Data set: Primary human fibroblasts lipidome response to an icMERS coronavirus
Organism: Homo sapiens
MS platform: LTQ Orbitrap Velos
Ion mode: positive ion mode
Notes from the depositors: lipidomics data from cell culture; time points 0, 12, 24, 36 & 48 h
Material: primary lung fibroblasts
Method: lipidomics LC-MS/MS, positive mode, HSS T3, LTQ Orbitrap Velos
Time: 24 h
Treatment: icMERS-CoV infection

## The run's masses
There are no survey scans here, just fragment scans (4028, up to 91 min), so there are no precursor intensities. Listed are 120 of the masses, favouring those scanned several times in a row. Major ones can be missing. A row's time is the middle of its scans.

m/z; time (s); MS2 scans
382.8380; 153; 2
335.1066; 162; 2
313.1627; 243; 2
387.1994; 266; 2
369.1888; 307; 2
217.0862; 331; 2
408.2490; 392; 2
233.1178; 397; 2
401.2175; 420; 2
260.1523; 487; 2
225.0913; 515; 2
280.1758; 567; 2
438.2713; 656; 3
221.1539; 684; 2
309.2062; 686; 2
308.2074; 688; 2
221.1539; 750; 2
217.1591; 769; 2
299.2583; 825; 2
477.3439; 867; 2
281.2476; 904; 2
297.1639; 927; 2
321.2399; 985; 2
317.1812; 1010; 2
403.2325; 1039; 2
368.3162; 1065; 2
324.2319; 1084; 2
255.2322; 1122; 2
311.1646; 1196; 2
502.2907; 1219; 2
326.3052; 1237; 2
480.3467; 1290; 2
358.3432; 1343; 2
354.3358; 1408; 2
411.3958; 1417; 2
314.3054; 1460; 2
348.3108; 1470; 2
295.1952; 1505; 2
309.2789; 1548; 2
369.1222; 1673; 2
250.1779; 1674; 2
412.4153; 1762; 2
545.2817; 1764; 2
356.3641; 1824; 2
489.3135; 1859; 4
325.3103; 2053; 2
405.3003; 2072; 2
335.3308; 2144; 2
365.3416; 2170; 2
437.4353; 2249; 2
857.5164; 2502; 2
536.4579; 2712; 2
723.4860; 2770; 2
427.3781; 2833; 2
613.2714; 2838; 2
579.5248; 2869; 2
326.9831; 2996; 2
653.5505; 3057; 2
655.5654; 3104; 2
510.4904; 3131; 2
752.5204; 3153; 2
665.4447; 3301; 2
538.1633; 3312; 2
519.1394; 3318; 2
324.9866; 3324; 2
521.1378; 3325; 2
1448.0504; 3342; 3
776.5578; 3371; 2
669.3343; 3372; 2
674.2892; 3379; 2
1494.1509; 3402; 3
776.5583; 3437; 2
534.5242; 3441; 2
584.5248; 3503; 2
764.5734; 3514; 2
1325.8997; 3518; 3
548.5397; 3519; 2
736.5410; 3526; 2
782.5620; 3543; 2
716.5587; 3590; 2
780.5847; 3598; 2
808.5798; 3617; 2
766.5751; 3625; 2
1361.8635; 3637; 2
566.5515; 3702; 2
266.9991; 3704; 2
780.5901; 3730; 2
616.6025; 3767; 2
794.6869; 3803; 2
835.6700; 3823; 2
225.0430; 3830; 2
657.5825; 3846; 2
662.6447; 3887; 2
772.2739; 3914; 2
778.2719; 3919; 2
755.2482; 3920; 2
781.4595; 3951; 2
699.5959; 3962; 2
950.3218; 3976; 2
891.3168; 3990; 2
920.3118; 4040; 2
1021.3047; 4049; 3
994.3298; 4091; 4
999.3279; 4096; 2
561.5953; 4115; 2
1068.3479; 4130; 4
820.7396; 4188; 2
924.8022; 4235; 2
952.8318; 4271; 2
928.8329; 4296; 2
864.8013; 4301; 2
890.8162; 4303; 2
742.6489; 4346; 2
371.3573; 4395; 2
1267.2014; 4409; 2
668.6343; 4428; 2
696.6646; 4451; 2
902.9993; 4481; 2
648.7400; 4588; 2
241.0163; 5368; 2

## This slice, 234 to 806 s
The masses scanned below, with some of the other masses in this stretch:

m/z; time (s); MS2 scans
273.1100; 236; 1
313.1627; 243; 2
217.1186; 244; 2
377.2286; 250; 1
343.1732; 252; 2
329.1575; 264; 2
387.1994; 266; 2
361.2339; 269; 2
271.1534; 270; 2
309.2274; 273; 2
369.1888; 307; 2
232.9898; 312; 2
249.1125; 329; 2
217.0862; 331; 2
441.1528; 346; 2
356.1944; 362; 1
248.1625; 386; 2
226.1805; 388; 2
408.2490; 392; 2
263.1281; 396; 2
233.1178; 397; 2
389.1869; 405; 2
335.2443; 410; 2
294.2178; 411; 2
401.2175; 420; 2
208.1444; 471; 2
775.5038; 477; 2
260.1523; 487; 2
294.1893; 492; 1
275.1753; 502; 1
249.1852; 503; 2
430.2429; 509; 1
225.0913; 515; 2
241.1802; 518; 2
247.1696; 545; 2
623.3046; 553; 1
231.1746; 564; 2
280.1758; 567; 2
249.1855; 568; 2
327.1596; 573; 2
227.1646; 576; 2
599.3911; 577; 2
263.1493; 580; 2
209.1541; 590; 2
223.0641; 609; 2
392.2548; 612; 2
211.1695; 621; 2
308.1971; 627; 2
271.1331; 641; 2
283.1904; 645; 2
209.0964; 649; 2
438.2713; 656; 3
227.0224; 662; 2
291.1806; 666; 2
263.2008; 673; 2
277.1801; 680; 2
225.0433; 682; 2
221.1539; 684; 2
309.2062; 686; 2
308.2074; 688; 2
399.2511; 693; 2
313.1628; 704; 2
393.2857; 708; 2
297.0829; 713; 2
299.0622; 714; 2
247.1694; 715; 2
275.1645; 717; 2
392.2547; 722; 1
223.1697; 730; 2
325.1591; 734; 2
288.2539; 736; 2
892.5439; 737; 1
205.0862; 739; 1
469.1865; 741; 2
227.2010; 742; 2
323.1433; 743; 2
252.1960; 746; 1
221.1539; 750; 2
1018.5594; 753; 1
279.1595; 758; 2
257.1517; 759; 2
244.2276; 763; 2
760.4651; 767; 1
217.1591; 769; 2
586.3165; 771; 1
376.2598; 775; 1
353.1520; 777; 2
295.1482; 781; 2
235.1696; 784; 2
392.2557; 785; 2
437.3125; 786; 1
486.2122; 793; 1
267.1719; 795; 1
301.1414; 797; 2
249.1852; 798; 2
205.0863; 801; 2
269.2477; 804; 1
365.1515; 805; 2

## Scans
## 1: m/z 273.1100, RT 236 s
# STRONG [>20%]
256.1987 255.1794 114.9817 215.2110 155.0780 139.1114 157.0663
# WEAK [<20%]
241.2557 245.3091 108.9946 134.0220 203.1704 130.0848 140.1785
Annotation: Ion formula C14H18NaO4+; adduct and structure open. Another ion of the same compound would help confirm this. Some main peaks are unassigned, so the spectrum may be mixed.

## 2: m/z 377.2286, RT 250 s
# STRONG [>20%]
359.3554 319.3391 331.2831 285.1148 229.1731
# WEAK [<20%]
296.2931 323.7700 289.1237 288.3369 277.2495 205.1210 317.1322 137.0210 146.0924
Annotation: By mass alone: 146.0924 C5H12N3O2+. No confident formula. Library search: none.

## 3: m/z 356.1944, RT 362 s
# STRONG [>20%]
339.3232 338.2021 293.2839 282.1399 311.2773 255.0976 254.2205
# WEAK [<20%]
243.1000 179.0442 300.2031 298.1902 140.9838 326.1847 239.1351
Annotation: Neutral losses: CH2O to 326.1847. No confident formula. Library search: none.

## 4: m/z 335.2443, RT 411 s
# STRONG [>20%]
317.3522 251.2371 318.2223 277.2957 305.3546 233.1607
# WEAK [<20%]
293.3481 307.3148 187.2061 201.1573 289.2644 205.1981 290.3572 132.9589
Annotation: Tentative composition C18H31N4O2+. Another ion of the same compound would help confirm this. Some main peaks are unassigned, so the spectrum may be mixed.

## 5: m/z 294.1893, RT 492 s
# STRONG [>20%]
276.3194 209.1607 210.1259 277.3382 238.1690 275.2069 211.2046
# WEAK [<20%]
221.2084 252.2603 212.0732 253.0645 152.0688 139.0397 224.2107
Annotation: No confident formula. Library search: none.

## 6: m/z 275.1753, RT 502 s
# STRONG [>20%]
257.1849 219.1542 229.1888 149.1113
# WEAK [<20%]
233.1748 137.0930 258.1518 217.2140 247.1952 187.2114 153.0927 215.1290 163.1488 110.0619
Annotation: Tentative composition C16H23N2O2+. Another ion of the same compound would help confirm this. Some main peaks are unassigned, so the spectrum may be mixed.

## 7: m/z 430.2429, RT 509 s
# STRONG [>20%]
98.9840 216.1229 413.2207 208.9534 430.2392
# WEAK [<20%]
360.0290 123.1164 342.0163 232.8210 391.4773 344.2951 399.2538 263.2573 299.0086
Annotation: Tentative composition C21H36NO8+. A better scan would help confirm this.

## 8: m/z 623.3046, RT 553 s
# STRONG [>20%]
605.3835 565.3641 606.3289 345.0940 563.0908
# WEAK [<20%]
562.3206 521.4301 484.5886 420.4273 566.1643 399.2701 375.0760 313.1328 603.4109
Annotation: Ion formula C30H48NaO12+; adduct and structure open. Another ion of the same compound would help confirm this. Some main peaks are unassigned, so the spectrum may be mixed.

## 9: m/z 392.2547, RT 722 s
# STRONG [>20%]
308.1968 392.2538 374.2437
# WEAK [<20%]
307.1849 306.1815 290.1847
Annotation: Ion formula C21H34N3O4+; adduct and structure open. Likely class: Benzene and substituted derivatives. A better scan would help confirm this.
Peak formulas, by exact mass:
  392.2538 precursor
  374.2437 C21H32N3O3+ loss of H2O
  308.1968 C16H26N3O3+ loss of C5H8O

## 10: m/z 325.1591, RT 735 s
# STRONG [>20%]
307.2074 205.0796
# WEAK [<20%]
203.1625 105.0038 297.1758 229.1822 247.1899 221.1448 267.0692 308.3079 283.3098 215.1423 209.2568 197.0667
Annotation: Ion formula C24H21O+; adduct and structure open. A better scan would help confirm this. Some main peaks are unassigned, so the spectrum may be mixed.

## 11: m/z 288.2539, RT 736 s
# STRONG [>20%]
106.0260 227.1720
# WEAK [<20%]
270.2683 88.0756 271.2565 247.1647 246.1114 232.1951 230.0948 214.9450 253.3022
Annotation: Ion formula C16H34NO3+; adduct and structure open. A better scan would help confirm this. Some main peaks are unassigned, so the spectrum may be mixed.

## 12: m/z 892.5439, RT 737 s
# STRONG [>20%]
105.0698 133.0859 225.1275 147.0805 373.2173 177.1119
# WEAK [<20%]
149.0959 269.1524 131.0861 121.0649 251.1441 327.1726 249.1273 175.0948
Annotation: Tentative composition C48H78NO14+.
Peak formulas, by exact mass:
  373.2173 C26H29O2+
  269.1524 C18H21O2+
  251.1441 C18H19O+
  249.1273 C18H17O+
  225.1275 C16H17O+
  149.0959 C10H13O+
  147.0805 C10H11O+
  131.0861 C10H11+
  121.0649 C8H9O+
  105.0698 C8H9+
Structure candidates for C48H74O14 [M+NH4]+, most likely first:
  CC(c1ccccc1)c1ccc(OCCOCCOCCOCCOCCOCCOCCOCCOCCOCCOCCOCCOCCO)c(C(C)c2ccccc2)c1 (0.23)
  not listed (0.77)

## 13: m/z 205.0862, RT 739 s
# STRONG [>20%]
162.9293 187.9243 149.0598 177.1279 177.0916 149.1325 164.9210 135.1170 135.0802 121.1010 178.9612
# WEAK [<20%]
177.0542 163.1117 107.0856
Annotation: Tentative composition C12H13O3+. This spectrum alone may not be enough to confirm it.

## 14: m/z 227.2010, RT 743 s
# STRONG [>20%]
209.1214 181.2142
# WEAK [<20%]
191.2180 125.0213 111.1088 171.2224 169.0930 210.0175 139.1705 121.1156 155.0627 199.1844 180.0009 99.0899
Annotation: Ion formula C14H27O2+; adduct and structure open. A better scan would help confirm this. Some main peaks are unassigned, so the spectrum may be mixed.

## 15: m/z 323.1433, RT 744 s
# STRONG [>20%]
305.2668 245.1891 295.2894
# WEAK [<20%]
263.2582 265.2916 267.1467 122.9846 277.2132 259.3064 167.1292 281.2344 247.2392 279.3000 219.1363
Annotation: Ion formula C24H19O+; adduct and structure open. A better scan would help confirm this. Some main peaks are unassigned, so the spectrum may be mixed.

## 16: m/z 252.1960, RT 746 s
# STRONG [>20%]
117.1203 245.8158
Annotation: Tentative composition C15H26NO2+. A better scan would help confirm this.

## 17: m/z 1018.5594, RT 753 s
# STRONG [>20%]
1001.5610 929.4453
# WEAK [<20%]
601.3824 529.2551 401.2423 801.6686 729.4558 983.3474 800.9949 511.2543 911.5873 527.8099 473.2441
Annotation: Tentative composition C50H84NO20+. A better scan would help confirm this.

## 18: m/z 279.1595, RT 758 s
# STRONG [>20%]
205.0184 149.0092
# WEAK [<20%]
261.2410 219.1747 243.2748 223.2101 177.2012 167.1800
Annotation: Ion formula C16H23O4+; adduct and structure open. A better scan would help confirm this. Some main peaks are unassigned, so the spectrum may be mixed.

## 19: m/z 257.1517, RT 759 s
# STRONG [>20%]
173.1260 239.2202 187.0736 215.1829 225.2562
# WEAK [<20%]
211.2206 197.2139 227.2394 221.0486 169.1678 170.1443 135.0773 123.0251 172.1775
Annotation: Ion formula C15H22NaO2+; adduct and structure open. Another ion of the same compound would help confirm this. Some main peaks are unassigned, so the spectrum may be mixed.

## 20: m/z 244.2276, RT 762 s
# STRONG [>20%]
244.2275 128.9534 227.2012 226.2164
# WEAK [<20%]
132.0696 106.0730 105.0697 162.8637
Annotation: Ion formula C14H30NO2+; adduct and structure open.

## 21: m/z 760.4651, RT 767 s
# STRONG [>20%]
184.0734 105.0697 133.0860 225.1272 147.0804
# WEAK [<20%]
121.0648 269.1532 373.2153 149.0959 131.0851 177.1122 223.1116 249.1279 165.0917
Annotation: By mass alone: 133.0860 C6H13O3+, 131.0851 C10H11+, 121.0648 C8H9O+, 105.0697 C8H9+. No confident formula. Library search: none.

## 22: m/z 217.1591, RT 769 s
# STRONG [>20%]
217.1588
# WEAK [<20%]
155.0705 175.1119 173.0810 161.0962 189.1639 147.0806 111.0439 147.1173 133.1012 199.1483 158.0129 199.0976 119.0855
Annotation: Ion formula C15H21O+; adduct and structure open.
Peak formulas, by exact mass:
  217.1588 precursor
  199.1483 C15H19+ loss of H2O
  189.1639 C14H21+ loss of CO
  175.1119 C12H15O+ loss of C3H6
  161.0962 C11H13O+ loss of C4H8
  147.1173 C11H15+ loss of C4H6O
  147.0806 C10H11O+ loss of C5H10
  133.1012 C10H13+ loss of C5H8O
  119.0855 C9H11+ loss of C6H10O

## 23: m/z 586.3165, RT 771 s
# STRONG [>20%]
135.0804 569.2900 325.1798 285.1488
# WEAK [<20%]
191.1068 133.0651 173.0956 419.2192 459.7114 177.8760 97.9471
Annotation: Tentatively CC(C)(c1ccc(O)cc1)c1ccc(OCC(O)COc2ccc(C(C)(C)c3ccc(OCC4CO4)cc3)cc2)cc1 or a related isomer (C36H40O6, [M+NH4]+). Likely class: Benzene and substituted derivatives.
Peak formulas, by exact mass:
  569.2900 C36H41O6+ loss of NH3
  325.1798 C21H25O3+
  285.1488 C18H21O3+
  191.1068 C12H15O2+
  173.0956 C12H13O+
  135.0804 C9H11O+
  133.0651 C9H9O+
Structure candidates for C36H40O6 [M+NH4]+, most likely first:
  CC(C)(c1ccc(O)cc1)c1ccc(OCC(O)COc2ccc(C(C)(C)c3ccc(OCC4CO4)cc3)cc2)cc1 (0.39)
  CC1(C)c2ccc(cc2)OCC(O)COc2ccc(cc2)C(C)(C)c2ccc(cc2)OCC(O)COc2ccc1cc2 (0.32)
  not listed (0.29)

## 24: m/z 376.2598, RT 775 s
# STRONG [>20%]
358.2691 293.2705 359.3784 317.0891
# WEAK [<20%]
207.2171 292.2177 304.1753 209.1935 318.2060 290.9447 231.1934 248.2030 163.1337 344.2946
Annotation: Ion formula C21H34N3O3+; adduct and structure open. A better scan would help confirm this. Some main peaks are unassigned, so the spectrum may be mixed.

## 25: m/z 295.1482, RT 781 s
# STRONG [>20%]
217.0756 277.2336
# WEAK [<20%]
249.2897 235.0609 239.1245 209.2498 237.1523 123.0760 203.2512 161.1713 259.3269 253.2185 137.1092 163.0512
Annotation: Tentative composition C23H19+. A better scan would help confirm this. Some main peaks are unassigned, so the spectrum may be mixed.

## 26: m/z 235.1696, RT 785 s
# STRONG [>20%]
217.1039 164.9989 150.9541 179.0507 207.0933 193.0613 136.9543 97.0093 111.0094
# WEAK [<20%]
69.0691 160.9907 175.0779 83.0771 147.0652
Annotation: Ion formula C15H23O2+; adduct and structure open. A better scan would help confirm this. Some main peaks are unassigned, so the spectrum may be mixed.

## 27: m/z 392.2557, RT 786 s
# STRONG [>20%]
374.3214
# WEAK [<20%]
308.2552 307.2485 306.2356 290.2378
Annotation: Tentative composition C21H34N3O4+. A better scan would help confirm this. Some main peaks are unassigned, so the spectrum may be mixed.

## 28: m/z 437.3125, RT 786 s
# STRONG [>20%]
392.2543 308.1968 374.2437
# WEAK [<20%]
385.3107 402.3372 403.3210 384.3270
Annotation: Tentative composition C23H41N4O4+.
Peak formulas, by exact mass:
  392.2543 C21H34N3O4+ loss of C2H7N
  374.2437 C21H32N3O3+
  308.1968 C16H26N3O3+

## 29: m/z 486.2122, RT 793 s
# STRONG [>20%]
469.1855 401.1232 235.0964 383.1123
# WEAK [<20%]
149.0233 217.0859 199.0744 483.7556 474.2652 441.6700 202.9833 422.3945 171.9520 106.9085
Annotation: Likely formula C26H28O8 ([M+NH4]+, ion C26H32NO8+).
Peak formulas, by exact mass:
  469.1855 C26H29O8+ loss of NH3
  401.1232 C21H21O8+ loss of C5H11N
  383.1123 C21H19O7+
  235.0964 C13H15O4+
  217.0859 C13H13O3+
  199.0744 C13H11O2+
  149.0233 C8H5O3+
Structure candidates for C26H28O8 [M+NH4]+, most likely first:
  CC1(C)COC(=O)c2cccc(c2)C(=O)OCC(C)(C)COC(=O)c2cccc(c2)C(=O)OC1 (0.17)
  CC1(C)COC(=O)c2ccc(cc2)C(=O)OCC(C)(C)COC(=O)c2ccc(cc2)C(=O)OC1 (0.16)
  O=C1OCCCCCOC(=O)c2ccc(cc2)C(=O)OCCCCCOC(=O)c2ccc1cc2 (0.15)
  CC1(C)COC(=O)c2ccccc2C(=O)OCC(C)(C)COC(=O)c2ccccc2C(=O)OC1 (0.04)
  not listed (0.48)

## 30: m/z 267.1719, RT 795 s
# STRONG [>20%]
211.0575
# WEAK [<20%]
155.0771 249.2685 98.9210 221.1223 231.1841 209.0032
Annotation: Tentative composition C12H28O4P+. Some main peaks are unassigned, so the spectrum may be mixed.

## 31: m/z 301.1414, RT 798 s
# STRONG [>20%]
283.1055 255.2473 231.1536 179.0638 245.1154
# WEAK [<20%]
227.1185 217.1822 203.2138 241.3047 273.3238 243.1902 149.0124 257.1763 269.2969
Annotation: Tentative composition C16H22NaO4+. A better scan would help confirm this. Some main peaks are unassigned, so the spectrum may be mixed.

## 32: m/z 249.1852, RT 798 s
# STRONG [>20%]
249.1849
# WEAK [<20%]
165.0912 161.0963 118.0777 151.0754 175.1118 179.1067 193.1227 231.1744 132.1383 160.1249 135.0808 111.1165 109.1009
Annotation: Likely formula C16H24O2 ([M+H]+, ion C16H25O2+).
Peak formulas, by exact mass:
  249.1849 precursor
  231.1744 C16H23O+ loss of H2O
  193.1227 C12H17O2+ loss of C4H8
  179.1067 C11H15O2+ loss of C5H10
  175.1118 C12H15O+ loss of C4H10O
  165.0912 C10H13O2+ loss of C6H12
  161.0963 C11H13O+ loss of C5H12O
  160.1249 C12H16+•
  151.0754 C9H11O2+ loss of C7H14
  135.0808 C9H11O+
  118.0777 C9H10+•
  111.1165 C8H15+
  109.1009 C8H13+

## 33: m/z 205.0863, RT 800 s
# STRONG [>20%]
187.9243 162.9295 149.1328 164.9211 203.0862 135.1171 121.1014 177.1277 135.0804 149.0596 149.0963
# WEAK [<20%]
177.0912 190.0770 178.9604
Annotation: Tentative composition C12H13O3+. A better scan would help confirm this.

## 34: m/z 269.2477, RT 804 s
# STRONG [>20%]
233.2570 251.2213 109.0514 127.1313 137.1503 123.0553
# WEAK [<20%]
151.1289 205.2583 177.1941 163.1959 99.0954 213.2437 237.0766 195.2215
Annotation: Ion formula C17H33O2+; adduct and structure open. A better scan would help confirm this. Some main peaks are unassigned, so the spectrum may be mixed.

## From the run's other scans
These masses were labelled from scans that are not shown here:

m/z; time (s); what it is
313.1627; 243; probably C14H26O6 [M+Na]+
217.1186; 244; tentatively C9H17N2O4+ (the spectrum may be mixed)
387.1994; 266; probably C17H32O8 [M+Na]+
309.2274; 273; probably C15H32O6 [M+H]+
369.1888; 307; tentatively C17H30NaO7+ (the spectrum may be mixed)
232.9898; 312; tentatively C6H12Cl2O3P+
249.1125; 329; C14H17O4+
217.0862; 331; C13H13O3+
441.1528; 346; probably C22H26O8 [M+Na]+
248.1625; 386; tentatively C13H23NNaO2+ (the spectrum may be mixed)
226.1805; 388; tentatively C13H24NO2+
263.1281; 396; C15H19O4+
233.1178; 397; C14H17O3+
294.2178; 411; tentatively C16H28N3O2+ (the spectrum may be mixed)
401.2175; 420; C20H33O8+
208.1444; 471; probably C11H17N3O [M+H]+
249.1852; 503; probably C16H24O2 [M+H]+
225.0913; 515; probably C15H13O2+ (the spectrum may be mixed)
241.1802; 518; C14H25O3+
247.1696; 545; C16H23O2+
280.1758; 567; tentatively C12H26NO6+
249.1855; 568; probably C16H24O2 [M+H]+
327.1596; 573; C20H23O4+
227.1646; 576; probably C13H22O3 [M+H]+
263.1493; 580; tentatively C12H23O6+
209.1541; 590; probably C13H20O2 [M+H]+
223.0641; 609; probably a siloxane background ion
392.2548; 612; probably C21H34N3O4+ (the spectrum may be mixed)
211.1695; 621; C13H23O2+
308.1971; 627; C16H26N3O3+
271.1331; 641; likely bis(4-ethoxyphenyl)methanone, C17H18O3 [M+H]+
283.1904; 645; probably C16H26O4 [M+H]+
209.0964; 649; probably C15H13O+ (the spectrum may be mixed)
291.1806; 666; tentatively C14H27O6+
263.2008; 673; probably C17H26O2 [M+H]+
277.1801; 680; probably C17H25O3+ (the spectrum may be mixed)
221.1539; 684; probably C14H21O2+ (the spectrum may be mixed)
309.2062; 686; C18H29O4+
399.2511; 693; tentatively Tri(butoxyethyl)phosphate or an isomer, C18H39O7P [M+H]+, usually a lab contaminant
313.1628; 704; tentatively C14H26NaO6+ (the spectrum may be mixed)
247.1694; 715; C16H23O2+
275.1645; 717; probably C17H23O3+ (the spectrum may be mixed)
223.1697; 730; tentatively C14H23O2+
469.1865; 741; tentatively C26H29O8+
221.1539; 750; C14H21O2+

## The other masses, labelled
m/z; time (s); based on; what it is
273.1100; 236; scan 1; probably C14H18NaO4+ (the spectrum may be mixed)
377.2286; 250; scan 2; unassigned
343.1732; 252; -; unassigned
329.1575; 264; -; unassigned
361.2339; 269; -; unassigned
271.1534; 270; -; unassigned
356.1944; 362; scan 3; unassigned
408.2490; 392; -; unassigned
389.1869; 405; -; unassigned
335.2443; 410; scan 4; tentatively C18H31N4O2+ (the spectrum may be mixed)
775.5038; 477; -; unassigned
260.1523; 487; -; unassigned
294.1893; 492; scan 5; unassigned
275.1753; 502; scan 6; tentatively C16H23N2O2+ (the spectrum may be mixed)
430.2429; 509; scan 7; tentatively C21H36NO8+
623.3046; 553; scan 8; probably C30H48NaO12+ (the spectrum may be mixed)
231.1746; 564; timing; probably [M+H-H2O]+ of the molecule that gives 249.1855 (C16H24O2)
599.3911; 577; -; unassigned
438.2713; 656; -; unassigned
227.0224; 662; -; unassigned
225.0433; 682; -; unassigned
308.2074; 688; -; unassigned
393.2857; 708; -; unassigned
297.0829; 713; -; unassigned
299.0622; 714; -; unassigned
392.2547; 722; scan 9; probably C21H34N3O4+
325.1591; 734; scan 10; probably C24H21O+ (the spectrum may be mixed)
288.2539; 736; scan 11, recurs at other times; probably C16H34NO3+ (the spectrum may be mixed) (perhaps background, or a peak's tail)
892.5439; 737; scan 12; tentatively C48H78NO14+
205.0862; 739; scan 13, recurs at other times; tentatively C12H13O3+ (perhaps background, or a peak's tail)
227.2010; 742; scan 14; probably C14H27O2+ (the spectrum may be mixed)
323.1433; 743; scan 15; probably C24H19O+ (the spectrum may be mixed)
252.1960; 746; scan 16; tentatively C15H26NO2+
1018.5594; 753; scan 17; tentatively C50H84NO20+
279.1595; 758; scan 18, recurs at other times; probably C16H23O4+ (the spectrum may be mixed) (perhaps background, or a peak's tail)
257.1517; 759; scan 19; probably C15H22NaO2+ (the spectrum may be mixed)
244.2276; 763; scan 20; probably C14H30NO2+
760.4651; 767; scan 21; unassigned
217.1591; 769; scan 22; C15H21O+
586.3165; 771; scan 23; tentatively CC(C)(c1ccc(O)cc1)c1ccc(OCC(O)COc2ccc(C(C)(C)c3ccc(OCC4CO4)cc3)cc2)cc1 or an isomer, C36H40O6 [M+NH4]+, usually a lab contaminant
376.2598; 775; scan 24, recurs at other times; probably C21H34N3O3+ (the spectrum may be mixed) (perhaps background, or a peak's tail)
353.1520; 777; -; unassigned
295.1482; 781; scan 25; tentatively C23H19+ (the spectrum may be mixed)
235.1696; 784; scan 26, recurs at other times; probably C15H23O2+ (the spectrum may be mixed) (perhaps background, or a peak's tail)
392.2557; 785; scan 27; tentatively C21H34N3O4+ (the spectrum may be mixed)
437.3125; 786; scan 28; tentatively C23H41N4O4+
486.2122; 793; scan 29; probably C26H28O8 [M+NH4]+
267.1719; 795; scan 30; tentatively C12H28O4P+ (the spectrum may be mixed)
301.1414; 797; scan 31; tentatively C16H22NaO4+ (the spectrum may be mixed)
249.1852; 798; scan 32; probably C16H24O2 [M+H]+
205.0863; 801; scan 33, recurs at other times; tentatively C12H13O3+ (perhaps background, or a peak's tail)
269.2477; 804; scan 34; probably C17H33O2+ (the spectrum may be mixed)
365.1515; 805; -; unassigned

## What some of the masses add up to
- At 568 s, 2 masses probably come from one molecule, C16H24O2: 249.1855 [M+H]+ and 231.1746 [M+H-H2O]+.